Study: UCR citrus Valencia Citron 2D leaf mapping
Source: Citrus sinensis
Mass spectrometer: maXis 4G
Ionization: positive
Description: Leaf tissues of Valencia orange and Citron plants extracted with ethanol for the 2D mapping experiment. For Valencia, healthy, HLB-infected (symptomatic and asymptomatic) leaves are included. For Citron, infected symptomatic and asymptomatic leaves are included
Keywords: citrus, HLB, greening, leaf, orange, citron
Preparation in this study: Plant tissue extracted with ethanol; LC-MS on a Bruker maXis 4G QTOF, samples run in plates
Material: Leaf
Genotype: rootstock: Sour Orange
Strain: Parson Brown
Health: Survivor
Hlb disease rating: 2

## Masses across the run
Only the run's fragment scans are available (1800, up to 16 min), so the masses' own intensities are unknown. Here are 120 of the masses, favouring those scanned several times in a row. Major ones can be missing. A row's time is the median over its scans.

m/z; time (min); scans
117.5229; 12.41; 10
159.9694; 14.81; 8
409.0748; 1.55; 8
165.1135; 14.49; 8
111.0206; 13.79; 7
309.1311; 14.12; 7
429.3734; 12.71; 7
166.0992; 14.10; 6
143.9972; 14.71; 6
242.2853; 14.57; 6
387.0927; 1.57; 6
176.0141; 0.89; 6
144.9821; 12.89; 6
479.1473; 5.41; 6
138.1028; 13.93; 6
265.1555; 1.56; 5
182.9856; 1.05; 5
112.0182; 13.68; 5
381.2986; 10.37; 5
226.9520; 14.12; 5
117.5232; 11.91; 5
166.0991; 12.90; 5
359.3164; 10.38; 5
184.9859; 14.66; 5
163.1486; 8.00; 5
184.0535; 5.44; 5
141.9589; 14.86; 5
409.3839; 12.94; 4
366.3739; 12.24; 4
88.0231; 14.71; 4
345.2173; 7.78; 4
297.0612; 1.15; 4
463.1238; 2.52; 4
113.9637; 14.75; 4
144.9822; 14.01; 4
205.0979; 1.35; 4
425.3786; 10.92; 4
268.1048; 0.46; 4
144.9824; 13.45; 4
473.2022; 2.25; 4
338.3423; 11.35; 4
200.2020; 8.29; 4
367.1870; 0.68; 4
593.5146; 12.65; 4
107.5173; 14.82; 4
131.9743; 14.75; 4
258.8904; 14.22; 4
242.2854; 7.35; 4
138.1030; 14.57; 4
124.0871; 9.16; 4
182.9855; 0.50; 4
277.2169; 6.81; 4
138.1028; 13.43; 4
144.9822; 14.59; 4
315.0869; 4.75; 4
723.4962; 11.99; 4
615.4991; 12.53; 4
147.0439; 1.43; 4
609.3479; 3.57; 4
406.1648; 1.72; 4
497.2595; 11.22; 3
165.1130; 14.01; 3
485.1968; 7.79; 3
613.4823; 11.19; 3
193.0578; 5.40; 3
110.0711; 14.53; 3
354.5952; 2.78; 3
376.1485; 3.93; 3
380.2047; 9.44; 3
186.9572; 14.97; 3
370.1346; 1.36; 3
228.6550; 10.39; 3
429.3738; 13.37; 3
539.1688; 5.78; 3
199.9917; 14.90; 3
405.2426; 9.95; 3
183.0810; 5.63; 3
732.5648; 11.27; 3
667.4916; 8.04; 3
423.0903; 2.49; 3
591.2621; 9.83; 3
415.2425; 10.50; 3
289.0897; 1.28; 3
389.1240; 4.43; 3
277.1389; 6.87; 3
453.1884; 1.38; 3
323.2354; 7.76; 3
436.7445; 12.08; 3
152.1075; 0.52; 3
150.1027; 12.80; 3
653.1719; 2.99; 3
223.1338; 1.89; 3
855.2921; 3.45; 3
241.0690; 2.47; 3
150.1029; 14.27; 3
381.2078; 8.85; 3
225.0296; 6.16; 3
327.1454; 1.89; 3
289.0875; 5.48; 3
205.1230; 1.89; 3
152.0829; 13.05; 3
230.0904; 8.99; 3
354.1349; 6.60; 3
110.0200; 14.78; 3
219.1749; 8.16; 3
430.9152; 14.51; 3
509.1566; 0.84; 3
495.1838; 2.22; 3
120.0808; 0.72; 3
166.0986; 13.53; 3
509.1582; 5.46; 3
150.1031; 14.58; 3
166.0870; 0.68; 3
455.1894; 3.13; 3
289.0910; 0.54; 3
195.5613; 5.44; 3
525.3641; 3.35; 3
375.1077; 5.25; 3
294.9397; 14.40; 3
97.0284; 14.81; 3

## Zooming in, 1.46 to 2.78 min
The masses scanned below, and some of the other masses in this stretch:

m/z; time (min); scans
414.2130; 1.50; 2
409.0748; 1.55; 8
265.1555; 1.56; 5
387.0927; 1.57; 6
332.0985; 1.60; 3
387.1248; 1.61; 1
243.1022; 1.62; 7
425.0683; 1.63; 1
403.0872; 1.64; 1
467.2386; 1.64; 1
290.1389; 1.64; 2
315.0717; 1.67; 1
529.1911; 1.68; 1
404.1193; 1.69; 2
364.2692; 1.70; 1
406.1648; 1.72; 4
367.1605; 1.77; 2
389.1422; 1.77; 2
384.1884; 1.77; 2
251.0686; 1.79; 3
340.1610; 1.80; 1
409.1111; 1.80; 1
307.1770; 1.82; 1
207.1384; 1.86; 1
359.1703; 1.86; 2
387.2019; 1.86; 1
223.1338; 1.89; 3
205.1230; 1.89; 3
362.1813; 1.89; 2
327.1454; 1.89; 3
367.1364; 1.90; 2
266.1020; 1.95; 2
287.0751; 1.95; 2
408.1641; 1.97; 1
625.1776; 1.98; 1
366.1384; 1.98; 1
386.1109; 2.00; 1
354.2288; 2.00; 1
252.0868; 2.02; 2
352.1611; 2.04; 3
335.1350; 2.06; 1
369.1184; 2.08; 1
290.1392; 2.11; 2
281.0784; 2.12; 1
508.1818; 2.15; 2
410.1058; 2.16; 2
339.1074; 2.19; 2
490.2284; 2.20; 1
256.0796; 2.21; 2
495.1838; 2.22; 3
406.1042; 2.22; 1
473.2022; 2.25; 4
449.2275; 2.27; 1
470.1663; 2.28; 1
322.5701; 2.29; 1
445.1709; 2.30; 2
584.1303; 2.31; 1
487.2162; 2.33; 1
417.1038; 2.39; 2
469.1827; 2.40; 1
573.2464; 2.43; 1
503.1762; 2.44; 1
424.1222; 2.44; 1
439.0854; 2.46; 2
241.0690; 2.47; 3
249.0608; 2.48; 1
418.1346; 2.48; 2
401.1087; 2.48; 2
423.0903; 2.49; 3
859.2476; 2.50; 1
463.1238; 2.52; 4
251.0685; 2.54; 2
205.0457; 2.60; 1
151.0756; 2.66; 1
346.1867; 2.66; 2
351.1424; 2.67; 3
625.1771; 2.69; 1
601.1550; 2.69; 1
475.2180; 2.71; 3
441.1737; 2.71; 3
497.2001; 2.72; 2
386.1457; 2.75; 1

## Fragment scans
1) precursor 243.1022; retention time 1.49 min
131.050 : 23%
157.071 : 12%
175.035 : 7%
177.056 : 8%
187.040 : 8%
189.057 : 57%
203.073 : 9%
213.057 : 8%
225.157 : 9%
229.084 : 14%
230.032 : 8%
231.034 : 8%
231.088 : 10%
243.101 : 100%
Ion formula probably C15H15O3+.

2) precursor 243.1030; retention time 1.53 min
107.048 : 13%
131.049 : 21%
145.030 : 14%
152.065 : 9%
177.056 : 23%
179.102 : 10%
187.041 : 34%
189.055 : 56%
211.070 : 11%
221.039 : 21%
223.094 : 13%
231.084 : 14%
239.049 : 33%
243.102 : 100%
Ion formula probably C15H15O3+. This scan alone may not settle the call.

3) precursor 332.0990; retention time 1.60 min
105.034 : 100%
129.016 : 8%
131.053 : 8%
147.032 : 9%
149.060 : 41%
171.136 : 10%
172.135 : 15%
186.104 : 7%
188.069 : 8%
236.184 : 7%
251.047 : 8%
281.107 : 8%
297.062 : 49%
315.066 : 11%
C13H18NO9+; most likely C13H14O9 as [M+NH4]+. No structure assigned. This scan alone may not settle the call.
Assigned peaks:
  105.034 C7H5O+
  149.060 C9H9O2+
  188.069 C11H10NO2+
  297.062 C13H13O8+ loss of H2O + NH3
Candidates for C13H14O9 [M+NH4]+, with the chance of each:
  45% 2-benzoyloxy-3,4,5-trihydroxyhexanedioic acid, O=C(OC(C(=O)O)C(O)C(O)C(O)C(=O)O)c1ccccc1
  4% O=C(OC(C(O)C(=O)O)C(O)C(O)C(=O)O)c1ccccc1 (in silico)
  51% other

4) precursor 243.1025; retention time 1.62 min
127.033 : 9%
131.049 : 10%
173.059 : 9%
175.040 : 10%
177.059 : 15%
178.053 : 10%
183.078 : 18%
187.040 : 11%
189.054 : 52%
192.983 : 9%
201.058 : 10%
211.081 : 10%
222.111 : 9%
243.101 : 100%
Ion formula probably C15H15O3+.

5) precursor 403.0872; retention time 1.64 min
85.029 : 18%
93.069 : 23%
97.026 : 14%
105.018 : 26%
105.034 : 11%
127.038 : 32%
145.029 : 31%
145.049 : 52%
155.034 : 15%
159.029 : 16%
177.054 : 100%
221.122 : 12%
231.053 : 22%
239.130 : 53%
C16H19O12+; most likely C16H18O12 as [M+H]+. No structure assigned.
Assigned peaks:
  85.029 C4H5O2+
  93.069 C7H9+
  105.018 C3H5O4+
  105.034 C7H5O+
  127.038 C6H7O3+
  145.029 C9H5O2+
  145.049 C6H9O4+
  155.034 C7H7O4+
  159.029 C6H7O5+
  177.054 C10H9O3+

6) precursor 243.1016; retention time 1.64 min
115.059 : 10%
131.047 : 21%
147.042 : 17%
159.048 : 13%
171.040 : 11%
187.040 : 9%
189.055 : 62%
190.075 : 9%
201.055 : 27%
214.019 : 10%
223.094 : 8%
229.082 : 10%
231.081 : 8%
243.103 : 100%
Ion formula C15H15O3+; adduct and structure open.

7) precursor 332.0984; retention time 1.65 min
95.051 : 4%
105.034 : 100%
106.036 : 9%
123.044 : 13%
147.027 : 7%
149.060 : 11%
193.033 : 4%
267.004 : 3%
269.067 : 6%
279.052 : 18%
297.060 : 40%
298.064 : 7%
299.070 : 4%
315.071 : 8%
C13H18NO9+; most likely C13H14O9 as [M+NH4]+. No structure assigned.
Assigned peaks:
  105.034 C7H5O+
  123.044 C7H7O2+
  147.027 C5H7O5+
  149.060 C9H9O2+
  193.033 C6H9O7+
  269.067 C12H13O7+ loss of CH5NO2
  279.052 C13H11O7+ loss of 2 H2O + NH3
  297.060 C13H13O8+ loss of H2O + NH3
  315.071 C13H15O9+ loss of NH3
Candidates for C13H14O9 [M+NH4]+, with the chance of each:
  50% 2-benzoyloxy-3,4,5-trihydroxyhexanedioic acid, O=C(OC(C(=O)O)C(O)C(O)C(O)C(=O)O)c1ccccc1
  4% O=C(OC(C(O)C(=O)O)C(O)C(O)C(=O)O)c1ccccc1 (in silico)
  46% other

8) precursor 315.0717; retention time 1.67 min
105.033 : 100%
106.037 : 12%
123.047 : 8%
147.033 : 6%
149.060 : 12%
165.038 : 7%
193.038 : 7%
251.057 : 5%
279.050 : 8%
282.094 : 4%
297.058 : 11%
Appears at about the same time as scan 3, and the two masses fit one molecule, C13H14O9, as [M+NH4]+ there and [M+H]+ here. Tentatively 2-benzoyloxy-3,4,5-trihydroxyhexanedioic acid, O=C(OC(C(=O)O)C(O)C(O)C(O)C(=O)O)c1ccccc1 (C13H14O9, [M+H]+).
Assigned peaks:
  105.033 C7H5O+
  149.060 C9H9O2+
  165.038 C5H9O6+
  251.057 C12H11O6+ loss of CH2O2 + H2O
  279.050 C13H11O7+ loss of 2 H2O
  297.058 C13H13O8+ loss of H2O
Candidates for C13H14O9 [M+H]+, with the chance of each:
  62% 2-benzoyloxy-3,4,5-trihydroxyhexanedioic acid, O=C(OC(C(=O)O)C(O)C(O)C(O)C(=O)O)c1ccccc1
  38% other

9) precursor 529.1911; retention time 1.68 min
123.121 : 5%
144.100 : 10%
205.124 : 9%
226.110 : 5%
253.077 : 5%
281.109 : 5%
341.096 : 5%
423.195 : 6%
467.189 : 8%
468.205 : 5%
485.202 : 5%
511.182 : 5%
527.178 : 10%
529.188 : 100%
Ion formula probably C22H34NaO13+. Another ion of the same compound would help confirm this.

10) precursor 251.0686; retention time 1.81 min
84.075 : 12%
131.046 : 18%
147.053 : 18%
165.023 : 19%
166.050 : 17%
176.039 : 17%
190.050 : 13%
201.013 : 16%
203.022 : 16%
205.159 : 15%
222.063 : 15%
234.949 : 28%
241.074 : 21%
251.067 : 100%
Ion formula C14H12NaO3+; adduct and structure open. Another ion of the same compound would help confirm this. Some main peaks are unassigned, so the spectrum may be mixed.

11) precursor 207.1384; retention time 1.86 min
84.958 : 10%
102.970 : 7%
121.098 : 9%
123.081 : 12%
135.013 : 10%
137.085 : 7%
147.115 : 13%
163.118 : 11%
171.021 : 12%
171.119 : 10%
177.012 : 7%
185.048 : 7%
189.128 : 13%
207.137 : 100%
Ion formula C13H19O2+; adduct and structure open.

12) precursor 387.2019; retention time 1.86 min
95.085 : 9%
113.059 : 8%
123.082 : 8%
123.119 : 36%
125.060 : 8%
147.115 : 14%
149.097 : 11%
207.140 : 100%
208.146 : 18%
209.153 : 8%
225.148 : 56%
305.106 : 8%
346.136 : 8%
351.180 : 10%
Ion formula probably C19H31O8+.

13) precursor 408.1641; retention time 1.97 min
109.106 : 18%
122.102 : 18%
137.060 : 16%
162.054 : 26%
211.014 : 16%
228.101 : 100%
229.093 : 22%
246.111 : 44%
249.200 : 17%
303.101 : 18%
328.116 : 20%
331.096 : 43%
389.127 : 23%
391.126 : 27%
Ion formula probably C20H26NO8+. This scan alone may not settle the call.

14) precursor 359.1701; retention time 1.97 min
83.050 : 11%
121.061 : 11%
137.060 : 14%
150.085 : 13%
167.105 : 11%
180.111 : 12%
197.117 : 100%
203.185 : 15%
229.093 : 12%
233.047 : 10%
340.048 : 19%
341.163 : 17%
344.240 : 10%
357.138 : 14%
Losses from the precursor: C6H10O5 to 197.117. Candidate ion formulas, none certain: C18H23N4O4+, score 0.15. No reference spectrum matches.

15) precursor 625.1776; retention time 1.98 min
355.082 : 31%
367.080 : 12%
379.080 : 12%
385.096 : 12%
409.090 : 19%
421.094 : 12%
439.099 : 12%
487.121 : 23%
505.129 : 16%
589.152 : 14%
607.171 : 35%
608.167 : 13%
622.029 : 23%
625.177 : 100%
Ion formula C28H33O16+; adduct and structure open.
Assigned peaks:
  355.082 C19H15O7+
  367.080 C20H15O7+
  385.096 C13H21O13+
  421.094 C16H21O13+
  487.121 C24H23O11+
  589.152 C28H29O14+ loss of 2 H2O
  625.177 C28H33O16+ precursor

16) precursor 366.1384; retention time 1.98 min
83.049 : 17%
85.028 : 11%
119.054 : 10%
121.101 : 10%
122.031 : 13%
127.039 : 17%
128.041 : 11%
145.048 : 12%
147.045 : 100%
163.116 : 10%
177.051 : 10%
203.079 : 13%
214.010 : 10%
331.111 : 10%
Ion formula probably C14H24NO10+. Another ion of the same compound would help confirm this.
Assigned peaks:
  83.049 C5H7O+
  85.028 C4H5O2+
  121.101 C9H13+
  127.039 C6H7O3+
  145.048 C6H9O4+
  147.045 C9H7O2+

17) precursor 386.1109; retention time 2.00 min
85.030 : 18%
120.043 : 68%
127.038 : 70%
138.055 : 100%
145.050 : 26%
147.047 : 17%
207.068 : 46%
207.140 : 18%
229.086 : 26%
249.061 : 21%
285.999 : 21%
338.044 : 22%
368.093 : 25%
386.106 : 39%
By mass alone: 85.030 C4H5O2+. No confident formula. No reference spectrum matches.

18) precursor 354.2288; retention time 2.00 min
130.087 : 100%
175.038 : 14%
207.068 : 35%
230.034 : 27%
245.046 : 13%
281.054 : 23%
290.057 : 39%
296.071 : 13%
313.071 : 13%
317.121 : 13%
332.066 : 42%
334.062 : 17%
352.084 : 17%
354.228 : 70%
By mass alone: 130.087 C6H12NO2+. No confident formula. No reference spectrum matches.

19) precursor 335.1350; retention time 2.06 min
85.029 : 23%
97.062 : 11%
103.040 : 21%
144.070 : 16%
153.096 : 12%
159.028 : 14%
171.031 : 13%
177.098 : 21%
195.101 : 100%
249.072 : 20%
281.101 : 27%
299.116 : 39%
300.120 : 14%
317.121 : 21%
Ion formula probably C14H23O9+. Another ion of the same compound would help confirm this.
Assigned peaks:
  85.029 C4H5O2+
  103.040 C4H7O3+
  159.028 C6H7O5+
  195.101 C11H15O3+
  281.101 C14H17O6+ loss of 3 H2O
  317.121 C14H21O8+ loss of H2O

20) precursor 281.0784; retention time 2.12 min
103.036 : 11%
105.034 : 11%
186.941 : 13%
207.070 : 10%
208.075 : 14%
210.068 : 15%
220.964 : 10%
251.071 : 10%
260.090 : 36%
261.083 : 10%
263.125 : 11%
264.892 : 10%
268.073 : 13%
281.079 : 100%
Ion formula C15H14NaO4+; adduct and structure open. Another ion of the same compound would help confirm this.

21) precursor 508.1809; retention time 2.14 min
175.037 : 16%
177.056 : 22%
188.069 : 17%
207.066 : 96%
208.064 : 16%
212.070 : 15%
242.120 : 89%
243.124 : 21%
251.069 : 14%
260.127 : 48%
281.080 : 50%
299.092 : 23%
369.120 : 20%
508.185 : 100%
Ion formula probably C24H30NO11+.
Assigned peaks:
  177.056 C10H9O3+
  188.069 C11H10NO2+
  207.066 C11H11O4+
  212.070 C13H10NO2+
  242.120 C15H16NO2+
  251.069 C16H11O3+
  260.127 C15H18NO3+
  281.080 C17H13O4+
  299.092 C17H15O5+
  369.120 C17H21O9+
  508.185 C24H30NO11+ precursor

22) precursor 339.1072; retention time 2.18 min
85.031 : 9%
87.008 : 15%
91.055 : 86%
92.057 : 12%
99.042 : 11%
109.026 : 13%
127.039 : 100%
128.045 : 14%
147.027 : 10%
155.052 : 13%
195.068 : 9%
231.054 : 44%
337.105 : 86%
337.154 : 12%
Ion formula probably C16H19O8+. This scan alone may not settle the call.

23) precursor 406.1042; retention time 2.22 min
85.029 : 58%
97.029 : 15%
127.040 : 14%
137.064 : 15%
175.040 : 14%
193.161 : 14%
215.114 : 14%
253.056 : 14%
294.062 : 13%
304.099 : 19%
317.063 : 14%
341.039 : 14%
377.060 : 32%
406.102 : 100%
By mass alone: 85.029 C4H5O2+. No confident formula. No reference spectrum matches.

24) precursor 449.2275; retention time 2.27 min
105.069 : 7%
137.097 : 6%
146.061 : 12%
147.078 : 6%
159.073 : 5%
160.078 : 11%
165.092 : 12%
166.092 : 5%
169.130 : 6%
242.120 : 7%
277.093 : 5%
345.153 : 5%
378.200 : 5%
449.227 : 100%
By mass alone: 137.097 C9H13O+. No confident formula. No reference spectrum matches.

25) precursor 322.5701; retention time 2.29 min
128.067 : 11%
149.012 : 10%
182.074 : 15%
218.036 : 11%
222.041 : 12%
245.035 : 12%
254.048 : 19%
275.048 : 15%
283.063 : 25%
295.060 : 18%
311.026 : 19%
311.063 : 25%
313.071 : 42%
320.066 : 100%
No confident formula. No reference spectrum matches.

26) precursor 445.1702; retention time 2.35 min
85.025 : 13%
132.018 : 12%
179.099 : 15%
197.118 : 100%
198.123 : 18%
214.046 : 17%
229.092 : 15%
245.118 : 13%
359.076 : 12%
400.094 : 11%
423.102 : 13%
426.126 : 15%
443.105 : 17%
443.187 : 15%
Ion formula probably C20H29O11+. This scan alone may not settle the call.

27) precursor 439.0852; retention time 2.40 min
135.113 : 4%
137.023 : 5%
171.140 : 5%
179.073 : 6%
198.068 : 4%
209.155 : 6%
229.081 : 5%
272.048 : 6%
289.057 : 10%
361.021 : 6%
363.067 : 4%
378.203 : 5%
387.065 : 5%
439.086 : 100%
Ion formula probably C17H20NaO12+. This scan alone may not settle the call.

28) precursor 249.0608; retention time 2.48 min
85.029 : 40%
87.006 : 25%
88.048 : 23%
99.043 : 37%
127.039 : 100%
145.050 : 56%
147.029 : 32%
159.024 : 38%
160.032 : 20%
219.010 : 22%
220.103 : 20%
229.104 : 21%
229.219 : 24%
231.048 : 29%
Ion formula probably C9H13O8+.
Assigned peaks:
  85.029 C4H5O2+
  87.006 C3H3O3+
  99.043 C5H7O2+
  127.039 C6H7O3+
  145.050 C6H9O4+
  147.029 C5H7O5+
  231.048 C9H11O7+ loss of H2O

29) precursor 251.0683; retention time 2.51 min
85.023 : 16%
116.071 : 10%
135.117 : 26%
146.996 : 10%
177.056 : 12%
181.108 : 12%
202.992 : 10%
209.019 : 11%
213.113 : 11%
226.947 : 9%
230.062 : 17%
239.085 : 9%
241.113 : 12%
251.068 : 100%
Ion formula probably C14H12NaO3+. Another ion of the same compound would help confirm this.

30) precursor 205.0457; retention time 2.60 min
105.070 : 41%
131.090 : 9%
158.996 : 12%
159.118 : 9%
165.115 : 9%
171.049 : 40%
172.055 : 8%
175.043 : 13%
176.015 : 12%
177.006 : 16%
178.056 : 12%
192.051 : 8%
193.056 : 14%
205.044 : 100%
By mass alone: 105.070 C8H9+. No confident formula. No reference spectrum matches.

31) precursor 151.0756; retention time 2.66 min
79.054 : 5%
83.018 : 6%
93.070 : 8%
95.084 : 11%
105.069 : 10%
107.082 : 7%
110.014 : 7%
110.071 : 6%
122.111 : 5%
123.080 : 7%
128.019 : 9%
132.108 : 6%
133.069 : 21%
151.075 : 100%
C9H11O2+; most likely C9H10O2 as [M+H]+. No structure assigned.

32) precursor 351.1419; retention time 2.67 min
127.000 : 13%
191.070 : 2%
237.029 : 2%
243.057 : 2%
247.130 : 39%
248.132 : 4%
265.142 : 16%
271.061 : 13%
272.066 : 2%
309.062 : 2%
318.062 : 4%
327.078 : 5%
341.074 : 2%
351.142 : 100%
C16H24NaO7+; most likely C16H24O7 as [M+Na]+. No structure assigned.
Assigned peaks:
  127.000 C3H4NaO4+
  191.070 C11H11O3+
  247.130 C13H20NaO3+

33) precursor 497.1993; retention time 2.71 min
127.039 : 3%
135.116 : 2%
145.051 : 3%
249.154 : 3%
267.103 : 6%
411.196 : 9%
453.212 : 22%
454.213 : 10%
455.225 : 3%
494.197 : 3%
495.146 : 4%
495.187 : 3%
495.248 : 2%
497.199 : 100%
C22H34NaO11+; most likely C22H34O11 as [M+Na]+. No structure assigned. Another ion of the same compound would help confirm this.
Assigned peaks:
  127.039 C6H7O3+
  135.116 C10H15+
  267.103 C17H15O3+
  411.196 C19H32NaO8+ loss of C3H2O3
  453.212 C21H34NaO9+ loss of CO2
  497.199 C22H34NaO11+ precursor

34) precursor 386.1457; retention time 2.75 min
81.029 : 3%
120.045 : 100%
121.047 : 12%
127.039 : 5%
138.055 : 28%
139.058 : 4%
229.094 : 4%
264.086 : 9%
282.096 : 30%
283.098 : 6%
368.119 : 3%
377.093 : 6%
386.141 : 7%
C17H24NO9+; most likely C17H23NO9 as [M+H]+. No structure assigned.
Assigned peaks:
  120.045 C7H6NO+
  127.039 C6H7O3+
  138.055 C7H8NO2+
  264.086 C13H14NO5+
  282.096 C13H16NO6+
  386.141 C17H24NO9+ precursor

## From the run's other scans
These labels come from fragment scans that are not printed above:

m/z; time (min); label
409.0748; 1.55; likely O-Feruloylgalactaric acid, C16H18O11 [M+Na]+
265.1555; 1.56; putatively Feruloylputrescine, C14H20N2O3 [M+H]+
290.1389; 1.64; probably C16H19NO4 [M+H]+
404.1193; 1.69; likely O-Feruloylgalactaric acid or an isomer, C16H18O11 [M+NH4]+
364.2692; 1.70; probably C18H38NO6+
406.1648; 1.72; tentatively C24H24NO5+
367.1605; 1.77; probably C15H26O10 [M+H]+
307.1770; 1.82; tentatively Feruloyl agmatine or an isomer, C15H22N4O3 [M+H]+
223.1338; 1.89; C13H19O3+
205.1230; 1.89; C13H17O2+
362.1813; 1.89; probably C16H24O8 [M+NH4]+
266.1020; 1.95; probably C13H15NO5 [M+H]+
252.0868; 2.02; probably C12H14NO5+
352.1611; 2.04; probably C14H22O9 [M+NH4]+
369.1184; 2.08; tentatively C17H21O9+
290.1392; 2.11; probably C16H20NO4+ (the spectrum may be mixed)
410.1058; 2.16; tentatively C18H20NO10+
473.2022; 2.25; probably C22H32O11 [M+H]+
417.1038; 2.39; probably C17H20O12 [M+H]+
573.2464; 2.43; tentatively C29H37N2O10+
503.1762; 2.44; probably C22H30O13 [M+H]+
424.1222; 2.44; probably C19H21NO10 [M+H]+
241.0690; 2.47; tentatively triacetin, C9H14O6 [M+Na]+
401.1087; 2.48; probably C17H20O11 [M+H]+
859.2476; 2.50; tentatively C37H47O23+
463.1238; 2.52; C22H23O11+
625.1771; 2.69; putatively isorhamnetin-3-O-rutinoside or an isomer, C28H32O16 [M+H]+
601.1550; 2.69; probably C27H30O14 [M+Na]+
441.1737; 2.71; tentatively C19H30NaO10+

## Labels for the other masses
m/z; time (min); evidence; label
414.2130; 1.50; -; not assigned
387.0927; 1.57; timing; probably [M+H]+ of the molecule that gives 409.0748 (likely O-Feruloylgalactaric acid)
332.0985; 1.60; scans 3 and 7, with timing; probably [M+NH4]+ of the molecule that gives 315.0717 (C13H14O9)
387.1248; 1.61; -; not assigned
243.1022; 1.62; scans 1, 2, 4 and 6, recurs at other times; tentatively C15H15O3+ (perhaps background, or a peak's tail)
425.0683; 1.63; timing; probably [M+Na]+ of the molecule that gives 403.0872 (C16H18O12)
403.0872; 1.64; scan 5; probably C16H18O12 [M+H]+
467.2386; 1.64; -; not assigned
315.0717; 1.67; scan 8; tentatively 2-benzoyloxy-3,4,5-trihydroxyhexanedioic acid, C13H14O9 [M+H]+
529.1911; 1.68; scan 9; tentatively C22H34NaO13+
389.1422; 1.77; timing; probably [M+Na]+ of the molecule that gives 367.1605 (C15H26O10)
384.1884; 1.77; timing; probably [M+NH4]+ of the molecule that gives 367.1605 (C15H26O10)
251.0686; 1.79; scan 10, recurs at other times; probably C14H12NaO3+ (the spectrum may be mixed) (perhaps background, or a peak's tail)
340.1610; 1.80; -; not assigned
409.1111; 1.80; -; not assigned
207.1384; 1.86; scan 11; probably C13H19O2+
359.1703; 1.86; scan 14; not assigned
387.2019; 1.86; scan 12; tentatively C19H31O8+
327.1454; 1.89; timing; probably [M+H-H2O]+ of the molecule that gives 362.1813 (C16H24O8)
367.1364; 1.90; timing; probably [M+Na]+ of the molecule that gives 362.1813 (C16H24O8)
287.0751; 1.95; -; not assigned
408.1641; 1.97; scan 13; tentatively C20H26NO8+
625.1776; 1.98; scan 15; C28H33O16+
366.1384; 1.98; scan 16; tentatively C14H24NO10+
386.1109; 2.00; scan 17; not assigned
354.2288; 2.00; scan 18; not assigned
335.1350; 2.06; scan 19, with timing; probably [M+H]+ of the molecule that gives 352.1611 (C14H22O9)
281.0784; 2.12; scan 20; probably C15H14NaO4+
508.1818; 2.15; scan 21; tentatively C24H30NO11+
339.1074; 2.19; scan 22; tentatively C16H19O8+
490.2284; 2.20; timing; probably [M+NH4]+ of the molecule that gives 473.2022 (C22H32O11)
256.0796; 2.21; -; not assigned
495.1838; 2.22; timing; probably [M+Na]+ of the molecule that gives 473.2022 (C22H32O11)
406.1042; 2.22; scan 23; not assigned
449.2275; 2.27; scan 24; not assigned
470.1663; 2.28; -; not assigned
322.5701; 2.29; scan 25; not assigned
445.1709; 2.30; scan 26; tentatively C20H29O11+
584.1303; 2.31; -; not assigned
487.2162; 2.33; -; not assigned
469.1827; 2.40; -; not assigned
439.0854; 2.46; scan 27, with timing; probably [M+Na]+ of the molecule that gives 417.1038 (C17H20O12)
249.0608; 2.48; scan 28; tentatively C9H13O8+
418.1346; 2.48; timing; probably [M+NH4]+ of the molecule that gives 401.1087 (C17H20O11)
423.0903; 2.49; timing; probably [M+Na]+ of the molecule that gives 401.1087 (C17H20O11)
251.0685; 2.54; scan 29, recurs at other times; tentatively C14H12NaO3+ (perhaps background, or a peak's tail)
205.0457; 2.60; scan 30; not assigned
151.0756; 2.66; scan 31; probably C9H10O2 [M+H]+
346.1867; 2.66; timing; probably [M+NH4]+ of the molecule that gives 351.1424 (C16H24O7)
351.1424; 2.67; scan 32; probably C16H24O7 [M+Na]+
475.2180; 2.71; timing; probably [M+H]+ of the molecule that gives 497.2001 (C22H34O11)
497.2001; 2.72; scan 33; probably C22H34O11 [M+Na]+
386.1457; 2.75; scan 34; probably C17H23NO9 [M+H]+

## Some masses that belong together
- At 1.55 min, 2 masses probably come from one molecule, likely O-Feruloylgalactaric acid (C16H18O11): 409.0748 [M+Na]+ and 387.0927 [M+H]+.
- At 1.64 min, 2 masses probably come from one molecule, C16H18O12: 403.0872 [M+H]+ and 425.0683 [M+Na]+.
- At 1.67 min, 2 masses probably come from one molecule, tentatively 2-benzoyloxy-3,4,5-trihydroxyhexanedioic acid (C13H14O9): 315.0717 [M+H]+ and 332.0985 [M+NH4]+.
- At 1.77 min, 3 masses probably come from one molecule, C15H26O10: 367.1605 [M+H]+, 389.1422 [M+Na]+ and 384.1884 [M+NH4]+.
- At 1.89 min, 3 masses probably come from one molecule, C16H24O8: 362.1813 [M+NH4]+, 367.1364 [M+Na]+ and 327.1454 [M+H-H2O]+.
- At 2.04 min, 2 masses probably come from one molecule, C14H22O9: 352.1611 [M+NH4]+ and 335.1350 [M+H]+.
- At 2.25 min, 3 masses probably come from one molecule, C22H32O11: 473.2022 [M+H]+, 495.1838 [M+Na]+ and 490.2284 [M+NH4]+.
- At 2.39 min, 2 masses probably come from one molecule, C17H20O12: 417.1038 [M+H]+ and 439.0854 [M+Na]+.
- At 2.48 min, 3 masses probably come from one molecule, C17H20O11: 401.1087 [M+H]+, 423.0903 [M+Na]+ and 418.1346 [M+NH4]+.
- At 2.67 min, 2 masses probably come from one molecule, C16H24O7: 351.1424 [M+Na]+ and 346.1867 [M+NH4]+.
- At 2.72 min, 2 masses probably come from one molecule, C22H34O11: 497.2001 [M+Na]+ and 475.2180 [M+H]+.